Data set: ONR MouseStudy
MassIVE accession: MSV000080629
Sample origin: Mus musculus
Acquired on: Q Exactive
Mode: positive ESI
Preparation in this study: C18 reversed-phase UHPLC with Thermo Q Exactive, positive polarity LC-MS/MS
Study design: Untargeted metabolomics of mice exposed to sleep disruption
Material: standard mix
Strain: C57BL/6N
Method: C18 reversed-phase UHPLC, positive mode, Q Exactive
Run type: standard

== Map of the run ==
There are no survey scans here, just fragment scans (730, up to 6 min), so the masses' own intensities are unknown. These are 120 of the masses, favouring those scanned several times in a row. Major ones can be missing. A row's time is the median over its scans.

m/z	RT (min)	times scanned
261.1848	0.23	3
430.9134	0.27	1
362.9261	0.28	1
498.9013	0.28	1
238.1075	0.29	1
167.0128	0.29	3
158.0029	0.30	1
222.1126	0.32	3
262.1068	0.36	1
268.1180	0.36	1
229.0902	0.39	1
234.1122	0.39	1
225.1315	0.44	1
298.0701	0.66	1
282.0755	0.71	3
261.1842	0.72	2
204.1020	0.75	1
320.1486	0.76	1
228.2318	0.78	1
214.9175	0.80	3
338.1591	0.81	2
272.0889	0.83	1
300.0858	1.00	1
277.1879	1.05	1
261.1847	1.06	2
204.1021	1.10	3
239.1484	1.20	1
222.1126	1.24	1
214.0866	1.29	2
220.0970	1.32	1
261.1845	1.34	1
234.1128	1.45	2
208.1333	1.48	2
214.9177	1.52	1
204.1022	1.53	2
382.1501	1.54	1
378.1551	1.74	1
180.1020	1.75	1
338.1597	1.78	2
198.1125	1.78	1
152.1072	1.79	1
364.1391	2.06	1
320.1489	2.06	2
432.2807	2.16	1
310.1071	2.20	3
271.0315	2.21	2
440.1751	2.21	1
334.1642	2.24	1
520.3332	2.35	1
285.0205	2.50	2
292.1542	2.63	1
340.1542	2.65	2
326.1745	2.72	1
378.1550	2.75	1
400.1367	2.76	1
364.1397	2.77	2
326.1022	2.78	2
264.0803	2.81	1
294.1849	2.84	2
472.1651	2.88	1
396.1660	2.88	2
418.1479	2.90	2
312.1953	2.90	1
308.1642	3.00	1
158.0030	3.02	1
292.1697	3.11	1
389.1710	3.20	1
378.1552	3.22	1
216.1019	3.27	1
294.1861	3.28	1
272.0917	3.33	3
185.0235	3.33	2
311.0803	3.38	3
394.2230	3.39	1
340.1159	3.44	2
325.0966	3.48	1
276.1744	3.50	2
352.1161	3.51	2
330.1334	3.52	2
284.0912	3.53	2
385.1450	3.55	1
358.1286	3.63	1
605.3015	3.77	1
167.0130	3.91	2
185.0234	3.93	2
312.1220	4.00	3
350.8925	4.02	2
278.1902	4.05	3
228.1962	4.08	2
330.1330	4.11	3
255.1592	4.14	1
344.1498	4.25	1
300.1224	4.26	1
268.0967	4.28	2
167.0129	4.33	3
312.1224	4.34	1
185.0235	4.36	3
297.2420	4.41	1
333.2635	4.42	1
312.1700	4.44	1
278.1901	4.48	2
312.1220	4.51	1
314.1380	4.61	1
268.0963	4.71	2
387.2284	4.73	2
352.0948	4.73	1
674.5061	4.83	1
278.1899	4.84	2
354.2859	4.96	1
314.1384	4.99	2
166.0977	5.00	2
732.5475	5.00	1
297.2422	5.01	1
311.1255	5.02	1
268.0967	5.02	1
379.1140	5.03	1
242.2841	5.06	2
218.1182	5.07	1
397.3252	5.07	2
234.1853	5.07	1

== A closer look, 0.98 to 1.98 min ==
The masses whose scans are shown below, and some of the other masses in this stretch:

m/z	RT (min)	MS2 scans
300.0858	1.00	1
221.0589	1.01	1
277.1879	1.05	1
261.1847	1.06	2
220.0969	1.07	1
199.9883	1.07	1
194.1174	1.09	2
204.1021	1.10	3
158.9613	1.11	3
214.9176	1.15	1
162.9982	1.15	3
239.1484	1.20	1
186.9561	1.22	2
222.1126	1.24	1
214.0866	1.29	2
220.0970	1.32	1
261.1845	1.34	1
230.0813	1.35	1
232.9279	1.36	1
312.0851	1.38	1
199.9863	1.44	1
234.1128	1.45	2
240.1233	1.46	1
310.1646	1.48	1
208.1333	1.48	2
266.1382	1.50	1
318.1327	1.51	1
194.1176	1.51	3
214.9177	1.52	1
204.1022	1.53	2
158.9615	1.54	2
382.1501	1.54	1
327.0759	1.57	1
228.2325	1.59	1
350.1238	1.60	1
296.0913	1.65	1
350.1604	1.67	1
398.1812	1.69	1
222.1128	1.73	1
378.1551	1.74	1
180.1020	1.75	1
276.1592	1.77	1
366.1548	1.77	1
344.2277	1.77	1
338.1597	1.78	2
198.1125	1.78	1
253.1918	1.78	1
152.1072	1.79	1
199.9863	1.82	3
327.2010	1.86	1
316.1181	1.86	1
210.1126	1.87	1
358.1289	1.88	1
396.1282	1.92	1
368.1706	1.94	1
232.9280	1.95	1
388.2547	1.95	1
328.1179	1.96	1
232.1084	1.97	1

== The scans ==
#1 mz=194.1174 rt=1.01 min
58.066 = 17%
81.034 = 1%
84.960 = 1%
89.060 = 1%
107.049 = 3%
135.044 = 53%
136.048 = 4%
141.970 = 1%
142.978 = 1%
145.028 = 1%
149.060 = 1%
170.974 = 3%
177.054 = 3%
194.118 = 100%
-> [M]+ of C11H16NO2; best candidate, uncertain: (4-carboxyphenyl)methyl-trimethylazanium, C[N+](C)(C)Cc1ccc(C(=O)O)cc1. (p = 0.57).
Possible structures for C11H16NO2 [M]+ (probability): 57% (4-carboxyphenyl)methyl-trimethylazanium, C[N+](C)(C)Cc1ccc(C(=O)O)cc1 | 6% (3-carboxyphenyl)methyl-trimethylazanium, C[N+](C)(C)Cc1cccc(C(=O)O)c1 | 37% other
Peak formulas, by exact mass: m/z 58.066 C3H8N+ | m/z 107.049 C7H7O+ (loss of C4H9NO) | m/z 135.044 C8H7O2+ (loss of C3H9N) | m/z 194.118 C11H16NO2+ (precursor)

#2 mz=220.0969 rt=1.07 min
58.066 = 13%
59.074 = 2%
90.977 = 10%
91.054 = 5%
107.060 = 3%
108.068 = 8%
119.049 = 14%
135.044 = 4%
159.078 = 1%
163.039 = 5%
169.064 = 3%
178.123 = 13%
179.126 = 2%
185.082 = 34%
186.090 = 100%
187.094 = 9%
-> Best ion formula, uncertain: C12H14NO3+. This ion alone may not settle the call.

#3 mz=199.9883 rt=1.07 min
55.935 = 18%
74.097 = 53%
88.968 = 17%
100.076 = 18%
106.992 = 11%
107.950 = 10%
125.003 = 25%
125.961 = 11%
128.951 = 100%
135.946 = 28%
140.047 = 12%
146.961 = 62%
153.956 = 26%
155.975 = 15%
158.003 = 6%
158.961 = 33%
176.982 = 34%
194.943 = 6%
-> Reads as inorganic or metal-containing ion. (p = 0.80)

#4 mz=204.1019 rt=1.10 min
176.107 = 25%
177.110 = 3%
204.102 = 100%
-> Best ion formula, uncertain: C12H14NO2+. (p = 0.87).
Peak formulas, by exact mass: m/z 176.107 C11H14NO+ (loss of CO) | m/z 204.102 C12H14NO2+ (precursor)

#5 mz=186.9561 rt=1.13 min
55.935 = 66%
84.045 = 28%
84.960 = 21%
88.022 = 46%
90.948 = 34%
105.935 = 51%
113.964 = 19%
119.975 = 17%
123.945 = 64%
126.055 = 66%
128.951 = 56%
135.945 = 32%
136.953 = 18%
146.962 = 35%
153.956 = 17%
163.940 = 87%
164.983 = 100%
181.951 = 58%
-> Reads as inorganic or metal-containing ion. (p = 0.80)

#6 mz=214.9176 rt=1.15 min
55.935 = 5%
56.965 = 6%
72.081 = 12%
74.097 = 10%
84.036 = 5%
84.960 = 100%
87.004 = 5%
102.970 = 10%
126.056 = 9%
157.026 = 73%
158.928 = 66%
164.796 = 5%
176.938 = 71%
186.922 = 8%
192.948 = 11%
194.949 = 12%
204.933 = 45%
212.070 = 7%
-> Reads as inorganic or metal-containing ion. (p = 0.80)

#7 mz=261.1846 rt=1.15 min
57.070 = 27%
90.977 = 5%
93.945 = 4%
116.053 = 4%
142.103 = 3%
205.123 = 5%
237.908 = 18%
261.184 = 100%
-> Ion formula C17H25O2+; adduct and structure open. A better scan would help confirm this.

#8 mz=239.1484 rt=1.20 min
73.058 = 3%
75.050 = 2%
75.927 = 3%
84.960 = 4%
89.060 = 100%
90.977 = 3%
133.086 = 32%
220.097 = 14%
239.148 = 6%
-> [M+H]+ of C10H22O6, probably pentaethylene glycol, OCCOCCOCCOCCOCCO. (p = 0.88). Class: Organooxygen compounds.
Possible structures for C10H22O6 [M+H]+ (probability): 88% pentaethylene glycol, OCCOCCOCCOCCOCCO | 12% other
Peak formulas, by exact mass: m/z 89.060 C4H9O2+ (piece *CCOCCO) | m/z 133.086 C6H13O3+ (piece *CCOCCOCCO) | m/z 239.148 C10H23O6+ (precursor)

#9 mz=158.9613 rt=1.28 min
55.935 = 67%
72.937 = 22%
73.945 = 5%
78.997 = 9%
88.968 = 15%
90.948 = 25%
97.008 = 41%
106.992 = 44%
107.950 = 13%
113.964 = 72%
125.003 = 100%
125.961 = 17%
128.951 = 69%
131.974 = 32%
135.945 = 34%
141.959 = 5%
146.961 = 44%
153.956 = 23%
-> Reads as salt cluster ion. (p = 0.80)

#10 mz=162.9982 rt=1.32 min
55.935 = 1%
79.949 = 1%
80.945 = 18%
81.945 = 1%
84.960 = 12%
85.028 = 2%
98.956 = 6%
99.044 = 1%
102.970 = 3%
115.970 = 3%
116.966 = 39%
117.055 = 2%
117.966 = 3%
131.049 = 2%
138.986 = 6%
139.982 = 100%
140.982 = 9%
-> Reads as inorganic or metal-containing ion. (p = 0.80)

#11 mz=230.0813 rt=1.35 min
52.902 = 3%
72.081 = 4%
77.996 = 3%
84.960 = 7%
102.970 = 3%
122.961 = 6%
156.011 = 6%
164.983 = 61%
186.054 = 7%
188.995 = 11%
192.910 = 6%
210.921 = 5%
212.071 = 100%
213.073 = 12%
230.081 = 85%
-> Best ion formula, uncertain: C13H12NO3+. A better scan would help confirm this. (p = 0.73).
Peak formulas, by exact mass: m/z 186.054 C11H8NO2+ (loss of C2H4O) | m/z 212.071 C13H10NO2+ (loss of H2O) | m/z 230.081 C13H12NO3+ (precursor)

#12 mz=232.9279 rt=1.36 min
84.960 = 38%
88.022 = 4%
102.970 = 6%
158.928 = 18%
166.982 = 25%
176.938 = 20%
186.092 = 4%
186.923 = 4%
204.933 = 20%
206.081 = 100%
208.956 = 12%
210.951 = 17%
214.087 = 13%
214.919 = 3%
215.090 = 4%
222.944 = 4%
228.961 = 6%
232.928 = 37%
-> Reads as inorganic or metal-containing ion. (p = 0.80)

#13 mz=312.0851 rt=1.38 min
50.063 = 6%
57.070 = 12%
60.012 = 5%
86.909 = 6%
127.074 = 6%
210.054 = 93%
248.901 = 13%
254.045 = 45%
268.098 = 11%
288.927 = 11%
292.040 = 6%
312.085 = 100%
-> Best ion formula, uncertain: C15H15NNaO5+. This ion alone may not settle the call. (p = 0.82).
Peak formulas, by exact mass: m/z 57.070 C4H9+ | m/z 210.054 C13H8NO2+ | m/z 312.085 C15H15NNaO5+ (precursor)

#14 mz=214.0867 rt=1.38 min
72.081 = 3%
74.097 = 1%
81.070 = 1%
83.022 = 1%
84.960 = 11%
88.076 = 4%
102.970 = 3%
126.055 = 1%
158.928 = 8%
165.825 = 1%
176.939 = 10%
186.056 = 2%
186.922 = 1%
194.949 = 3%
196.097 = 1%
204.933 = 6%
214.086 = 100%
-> Mass differences fit C2H4 to 186.056. By mass alone: 88.076 C4H10NO+, 81.070 C6H9+, 74.097 C4H12N+, 72.081 C4H10N+.

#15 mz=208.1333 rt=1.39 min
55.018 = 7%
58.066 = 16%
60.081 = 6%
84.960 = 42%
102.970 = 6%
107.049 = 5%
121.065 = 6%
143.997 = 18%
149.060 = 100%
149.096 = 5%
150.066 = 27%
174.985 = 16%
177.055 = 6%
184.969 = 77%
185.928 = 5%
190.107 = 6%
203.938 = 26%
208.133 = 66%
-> Best ion formula, uncertain: C12H18NO2+. Some main peaks are unassigned, so the spectrum may be mixed.

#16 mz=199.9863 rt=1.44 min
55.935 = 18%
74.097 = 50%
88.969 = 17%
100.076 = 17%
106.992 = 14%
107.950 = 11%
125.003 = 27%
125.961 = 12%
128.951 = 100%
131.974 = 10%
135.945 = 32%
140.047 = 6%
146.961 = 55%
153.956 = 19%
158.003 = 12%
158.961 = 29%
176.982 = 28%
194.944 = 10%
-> Reads as inorganic or metal-containing ion. (p = 0.80)

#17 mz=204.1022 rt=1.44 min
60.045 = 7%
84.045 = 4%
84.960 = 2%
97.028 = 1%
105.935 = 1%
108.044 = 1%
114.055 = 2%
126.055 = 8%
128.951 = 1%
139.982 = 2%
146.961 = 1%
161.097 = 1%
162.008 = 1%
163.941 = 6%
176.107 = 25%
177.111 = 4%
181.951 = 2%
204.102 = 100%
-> Ion formula C12H14NO2+; adduct and structure open. A better scan would help confirm this. (p = 0.94).
Peak formulas, by exact mass: m/z 60.045 C2H6NO+ | m/z 84.045 C4H6NO+ | m/z 97.028 C5H5O2+ | m/z 114.055 C5H8NO2+ (loss of C7H6) | m/z 126.055 C6H8NO2+ (loss of C6H6) | m/z 161.097 C11H13O+ (loss of HNCO) | m/z 176.107 C11H14NO+ (loss of CO) | m/z 204.102 C12H14NO2+ (precursor)

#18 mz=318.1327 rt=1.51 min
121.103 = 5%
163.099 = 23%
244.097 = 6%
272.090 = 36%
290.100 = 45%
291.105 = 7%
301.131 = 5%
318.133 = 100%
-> Ion C17H20NO5+, likely [M+H]+ of C17H19NO5; structure open. (p = 0.86).
Peak formulas, by exact mass: m/z 163.099 C10H13NO+• | m/z 244.097 C14H14NO3+ (loss of C3H6O2) | m/z 272.090 C15H14NO4+ (loss of C2H6O) | m/z 301.131 C17H19NO4+• | m/z 318.133 C17H20NO5+ (precursor)

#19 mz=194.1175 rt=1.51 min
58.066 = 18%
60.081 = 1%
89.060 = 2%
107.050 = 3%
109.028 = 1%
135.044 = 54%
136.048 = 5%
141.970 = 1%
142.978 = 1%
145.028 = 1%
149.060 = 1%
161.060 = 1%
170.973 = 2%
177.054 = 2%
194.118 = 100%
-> Tentatively (4-carboxyphenyl)methyl-trimethylazanium, C[N+](C)(C)Cc1ccc(C(=O)O)cc1 or a related isomer (C11H16NO2, [M]+). (p = 0.52).
Possible structures for C11H16NO2 [M]+ (probability): 34% (4-carboxyphenyl)methyl-trimethylazanium, C[N+](C)(C)Cc1ccc(C(=O)O)cc1 | 6% (3-carboxyphenyl)methyl-trimethylazanium, C[N+](C)(C)Cc1cccc(C(=O)O)c1 | 60% other
Peak formulas, by exact mass: m/z 58.066 C3H8N+ | m/z 107.050 C7H7O+ (loss of C4H9NO) | m/z 135.044 C8H7O2+ (loss of C3H9N) | m/z 194.118 C11H16NO2+ (precursor)

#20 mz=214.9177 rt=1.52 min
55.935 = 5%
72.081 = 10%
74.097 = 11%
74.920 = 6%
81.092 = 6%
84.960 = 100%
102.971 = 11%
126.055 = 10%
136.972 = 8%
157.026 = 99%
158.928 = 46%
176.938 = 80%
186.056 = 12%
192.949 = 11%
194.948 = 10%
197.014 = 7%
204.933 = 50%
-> Reads as inorganic or metal-containing ion. (p = 0.80)

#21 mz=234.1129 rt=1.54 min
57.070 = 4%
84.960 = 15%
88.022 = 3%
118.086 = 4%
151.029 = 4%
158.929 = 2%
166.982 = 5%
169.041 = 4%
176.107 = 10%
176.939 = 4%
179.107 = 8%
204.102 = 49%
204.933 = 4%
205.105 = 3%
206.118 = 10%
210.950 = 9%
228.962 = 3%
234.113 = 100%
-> Ion C13H16NO3+, likely [M+H]+ of C13H15NO3; structure open. A better scan would help confirm this. (p = 0.76).
Possible structures for C13H15NO3 [M+H]+ (probability): 17% 4-benzyl-3-propanoyl-1,3-oxazolidin-2-one, CCC(=O)N1C(=O)OCC1Cc1ccccc1 | 83% other
Peak formulas, by exact mass: m/z 57.070 C4H9+ | m/z 118.086 C5H12NO2+ | m/z 176.107 C11H14NO+ (loss of C2H2O2) | m/z 179.107 C11H15O2+ (loss of C2HNO) | m/z 204.102 C12H14NO2+ (loss of CH2O) | m/z 206.118 C12H16NO2+ (loss of CO) | m/z 234.113 C13H16NO3+ (precursor)

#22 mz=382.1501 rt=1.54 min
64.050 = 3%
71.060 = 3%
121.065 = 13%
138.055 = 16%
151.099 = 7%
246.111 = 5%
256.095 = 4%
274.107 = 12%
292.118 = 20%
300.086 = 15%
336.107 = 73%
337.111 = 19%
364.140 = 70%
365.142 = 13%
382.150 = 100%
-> Ion C18H24NO8+, likely [M+H]+ of C18H23NO8; structure open. (p = 0.85).
Peak formulas, by exact mass: m/z 121.065 C8H9O+ | m/z 138.055 C7H8NO2+ | m/z 246.111 C14H16NO3+ | m/z 274.107 C15H16NO4+ | m/z 292.118 C15H18NO5+ (loss of C3H6O3) | m/z 300.086 C16H14NO5+ | m/z 336.107 C16H18NO7+ (loss of C2H6O) | m/z 364.140 C18H22NO7+ (loss of H2O) | m/z 382.150 C18H24NO8+ (precursor)

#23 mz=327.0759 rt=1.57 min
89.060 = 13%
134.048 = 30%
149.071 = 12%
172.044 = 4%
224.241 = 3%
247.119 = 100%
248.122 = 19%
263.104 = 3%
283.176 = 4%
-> Best ion formula, uncertain: C12H15N4O5S+. (p = 0.68).
Peak formulas, by exact mass: m/z 89.060 C4H9O2+ | m/z 134.048 C7H6N2O+• | m/z 149.071 C8H9N2O+ | m/z 247.119 C12H15N4O2+ (loss of SO3)

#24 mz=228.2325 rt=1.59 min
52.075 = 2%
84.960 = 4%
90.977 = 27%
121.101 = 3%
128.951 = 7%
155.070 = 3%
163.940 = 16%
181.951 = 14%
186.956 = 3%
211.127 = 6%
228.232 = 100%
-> Reads as inorganic or metal-containing ion. (p = 0.80)

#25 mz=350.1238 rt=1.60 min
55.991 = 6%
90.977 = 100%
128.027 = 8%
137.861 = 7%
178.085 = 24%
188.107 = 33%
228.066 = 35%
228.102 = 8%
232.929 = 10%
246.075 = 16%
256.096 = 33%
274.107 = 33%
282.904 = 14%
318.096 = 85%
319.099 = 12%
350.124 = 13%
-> Ion C17H20NO7+, likely [M+H]+ of C17H19NO7; structure open. (p = 0.91).
Peak formulas, by exact mass: m/z 178.085 C10H12NO2+ | m/z 188.107 C12H14NO+ | m/z 228.066 C13H10NO3+ | m/z 228.102 C14H14NO2+ | m/z 246.075 C13H12NO4+ | m/z 256.096 C15H14NO3+ (loss of C2H6O4) | m/z 274.107 C15H16NO4+ (loss of C2H4O3) | m/z 318.096 C16H16NO6+ (loss of CH4O) | m/z 350.124 C17H20NO7+ (precursor)

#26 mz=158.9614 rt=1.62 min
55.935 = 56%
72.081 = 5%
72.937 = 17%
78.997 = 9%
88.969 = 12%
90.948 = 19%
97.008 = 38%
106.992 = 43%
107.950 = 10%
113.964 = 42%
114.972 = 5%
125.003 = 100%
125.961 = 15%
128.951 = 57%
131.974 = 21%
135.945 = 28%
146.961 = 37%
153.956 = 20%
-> Reads as salt cluster ion. (p = 0.80)

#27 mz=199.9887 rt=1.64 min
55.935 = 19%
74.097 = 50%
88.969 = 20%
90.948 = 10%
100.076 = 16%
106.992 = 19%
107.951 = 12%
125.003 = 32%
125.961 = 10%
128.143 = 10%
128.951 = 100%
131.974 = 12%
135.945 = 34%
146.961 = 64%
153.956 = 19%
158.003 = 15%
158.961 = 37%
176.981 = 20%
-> Reads as inorganic or metal-containing ion. (p = 0.80)

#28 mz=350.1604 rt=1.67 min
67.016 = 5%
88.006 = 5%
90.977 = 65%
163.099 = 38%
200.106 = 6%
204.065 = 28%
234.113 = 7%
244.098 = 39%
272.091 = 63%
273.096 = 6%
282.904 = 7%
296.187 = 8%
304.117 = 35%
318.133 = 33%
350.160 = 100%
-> Ion C18H24NO6+, likely [M+H]+ of C18H23NO6; structure open. (p = 0.84).
Possible structures for C18H23NO6 [M+H]+ (probability): 26% CCOC(=O)C1(C#N)C(c2ccccc2)C(OC)(OC)C1(OC)OC | 74% other
Peak formulas, by exact mass: m/z 163.099 C10H13NO+• | m/z 200.106 C13H14NO+ | m/z 204.065 C11H10NO3+ | m/z 234.113 C13H16NO3+ | m/z 244.098 C14H14NO3+ | m/z 272.091 C15H14NO4+ | m/z 304.117 C16H18NO5+ (loss of C2H6O) | m/z 318.133 C17H20NO5+ (loss of CH4O) | m/z 350.160 C18H24NO6+ (precursor)

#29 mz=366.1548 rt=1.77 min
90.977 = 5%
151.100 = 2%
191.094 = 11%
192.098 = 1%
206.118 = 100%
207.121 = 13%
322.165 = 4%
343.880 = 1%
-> Best ion formula, uncertain: C18H24NO7+. (p = 0.59).
Peak formulas, by exact mass: m/z 191.094 C11H13NO2+• | m/z 206.118 C12H16NO2+

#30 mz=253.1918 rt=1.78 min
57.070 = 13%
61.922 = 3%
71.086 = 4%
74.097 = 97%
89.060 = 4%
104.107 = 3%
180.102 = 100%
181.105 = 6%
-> Best ion formula, uncertain: C14H25N2O2+. (p = 0.66).
Peak formulas, by exact mass: m/z 57.070 C4H9+ | m/z 74.097 C4H12N+ | m/z 180.102 C10H14NO2+ (loss of C4H11N)

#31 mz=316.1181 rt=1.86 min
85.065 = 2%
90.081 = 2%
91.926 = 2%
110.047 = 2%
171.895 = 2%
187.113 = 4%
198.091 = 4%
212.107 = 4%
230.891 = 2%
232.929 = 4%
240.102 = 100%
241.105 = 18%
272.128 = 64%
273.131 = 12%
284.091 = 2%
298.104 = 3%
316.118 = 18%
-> Best ion formula, uncertain: C17H18NO5+. (p = 0.52).
Peak formulas, by exact mass: m/z 212.107 C14H14NO+ | m/z 240.102 C15H14NO2+ (loss of C2H4O3) | m/z 272.128 C16H18NO3+ (loss of CO2) | m/z 316.118 C17H18NO5+ (precursor)

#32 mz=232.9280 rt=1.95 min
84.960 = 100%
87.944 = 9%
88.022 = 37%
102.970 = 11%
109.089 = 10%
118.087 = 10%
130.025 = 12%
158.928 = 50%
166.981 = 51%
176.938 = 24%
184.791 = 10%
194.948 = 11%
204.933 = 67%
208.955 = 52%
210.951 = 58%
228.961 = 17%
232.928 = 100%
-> Reads as inorganic or metal-containing ion. (p = 0.80)

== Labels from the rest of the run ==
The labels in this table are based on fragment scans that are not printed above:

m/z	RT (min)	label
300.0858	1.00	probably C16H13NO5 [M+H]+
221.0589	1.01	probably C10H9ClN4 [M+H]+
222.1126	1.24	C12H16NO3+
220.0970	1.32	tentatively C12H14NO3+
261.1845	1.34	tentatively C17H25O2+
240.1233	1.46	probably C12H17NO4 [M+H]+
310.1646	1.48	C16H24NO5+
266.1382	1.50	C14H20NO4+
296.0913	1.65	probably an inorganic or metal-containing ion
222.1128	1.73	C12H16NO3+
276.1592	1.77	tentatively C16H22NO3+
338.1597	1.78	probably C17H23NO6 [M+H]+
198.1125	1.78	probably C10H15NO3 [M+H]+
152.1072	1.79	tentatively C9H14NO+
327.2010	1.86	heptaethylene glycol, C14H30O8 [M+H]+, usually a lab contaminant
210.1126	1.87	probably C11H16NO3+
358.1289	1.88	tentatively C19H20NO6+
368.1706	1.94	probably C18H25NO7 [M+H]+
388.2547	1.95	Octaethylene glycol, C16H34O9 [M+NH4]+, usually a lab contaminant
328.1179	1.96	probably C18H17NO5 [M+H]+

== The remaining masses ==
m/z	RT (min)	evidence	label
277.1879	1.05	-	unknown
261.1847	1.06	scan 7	probably C17H25O2+
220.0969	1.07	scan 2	tentatively C12H14NO3+
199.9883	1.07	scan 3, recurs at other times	probably an inorganic or metal-containing ion (perhaps background, or a peak's tail)
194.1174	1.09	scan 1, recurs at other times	tentatively (4-carboxyphenyl)methyl-trimethylazanium, C11H16NO2 [M]+, usually a lab contaminant (perhaps background, or a peak's tail)
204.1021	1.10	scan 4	tentatively C12H14NO2+
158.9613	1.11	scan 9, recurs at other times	probably a salt cluster ion (perhaps background, or a peak's tail)
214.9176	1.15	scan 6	probably an inorganic or metal-containing ion
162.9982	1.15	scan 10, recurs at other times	probably an inorganic or metal-containing ion (perhaps background, or a peak's tail)
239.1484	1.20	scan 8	likely pentaethylene glycol, C10H22O6 [M+H]+, usually a lab contaminant
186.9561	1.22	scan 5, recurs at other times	probably an inorganic or metal-containing ion (perhaps background, or a peak's tail)
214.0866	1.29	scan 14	unknown
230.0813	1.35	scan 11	tentatively C13H12NO3+
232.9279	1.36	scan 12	probably an inorganic or metal-containing ion
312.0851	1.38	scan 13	tentatively C15H15NNaO5+
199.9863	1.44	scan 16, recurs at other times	probably an inorganic or metal-containing ion (perhaps background, or a peak's tail)
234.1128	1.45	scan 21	probably C13H15NO3 [M+H]+
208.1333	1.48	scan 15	tentatively C12H18NO2+ (the spectrum may be mixed)
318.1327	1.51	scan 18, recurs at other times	probably C17H19NO5 [M+H]+ (perhaps background, or a peak's tail)
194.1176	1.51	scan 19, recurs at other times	tentatively (4-carboxyphenyl)methyl-trimethylazanium or an isomer, C11H16NO2 [M]+, usually a lab contaminant (perhaps background, or a peak's tail)
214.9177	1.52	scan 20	probably an inorganic or metal-containing ion
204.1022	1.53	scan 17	probably C12H14NO2+
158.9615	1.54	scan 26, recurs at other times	probably a salt cluster ion (perhaps background, or a peak's tail)
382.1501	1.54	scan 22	probably C18H23NO8 [M+H]+
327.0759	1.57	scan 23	tentatively C12H15N4O5S+
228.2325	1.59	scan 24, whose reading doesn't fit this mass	unknown
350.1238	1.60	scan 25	probably C17H19NO7 [M+H]+
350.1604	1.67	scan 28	probably C18H23NO6 [M+H]+
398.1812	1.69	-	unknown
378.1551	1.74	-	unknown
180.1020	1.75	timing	probably [M+H-H2O]+ of the molecule that gives 198.1125 (C10H15NO3)
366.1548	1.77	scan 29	tentatively C18H24NO7+
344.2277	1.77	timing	probably [M+NH4]+ of the molecule that gives 327.2010 (heptaethylene glycol), usually a lab contaminant
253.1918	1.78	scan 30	tentatively C14H25N2O2+
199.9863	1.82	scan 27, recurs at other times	probably an inorganic or metal-containing ion (perhaps background, or a peak's tail)
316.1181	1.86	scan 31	tentatively C17H18NO5+
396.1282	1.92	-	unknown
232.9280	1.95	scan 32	probably an inorganic or metal-containing ion
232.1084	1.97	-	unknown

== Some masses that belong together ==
- At 1.78 min, 2 masses probably come from one molecule, C10H15NO3: 198.1125 [M+H]+ and 180.1020 [M+H-H2O]+.
- At 1.86 min, 2 masses probably come from one molecule, heptaethylene glycol (C14H30O8), usually a lab contaminant: 327.2010 [M+H]+ and 344.2277 [M+NH4]+.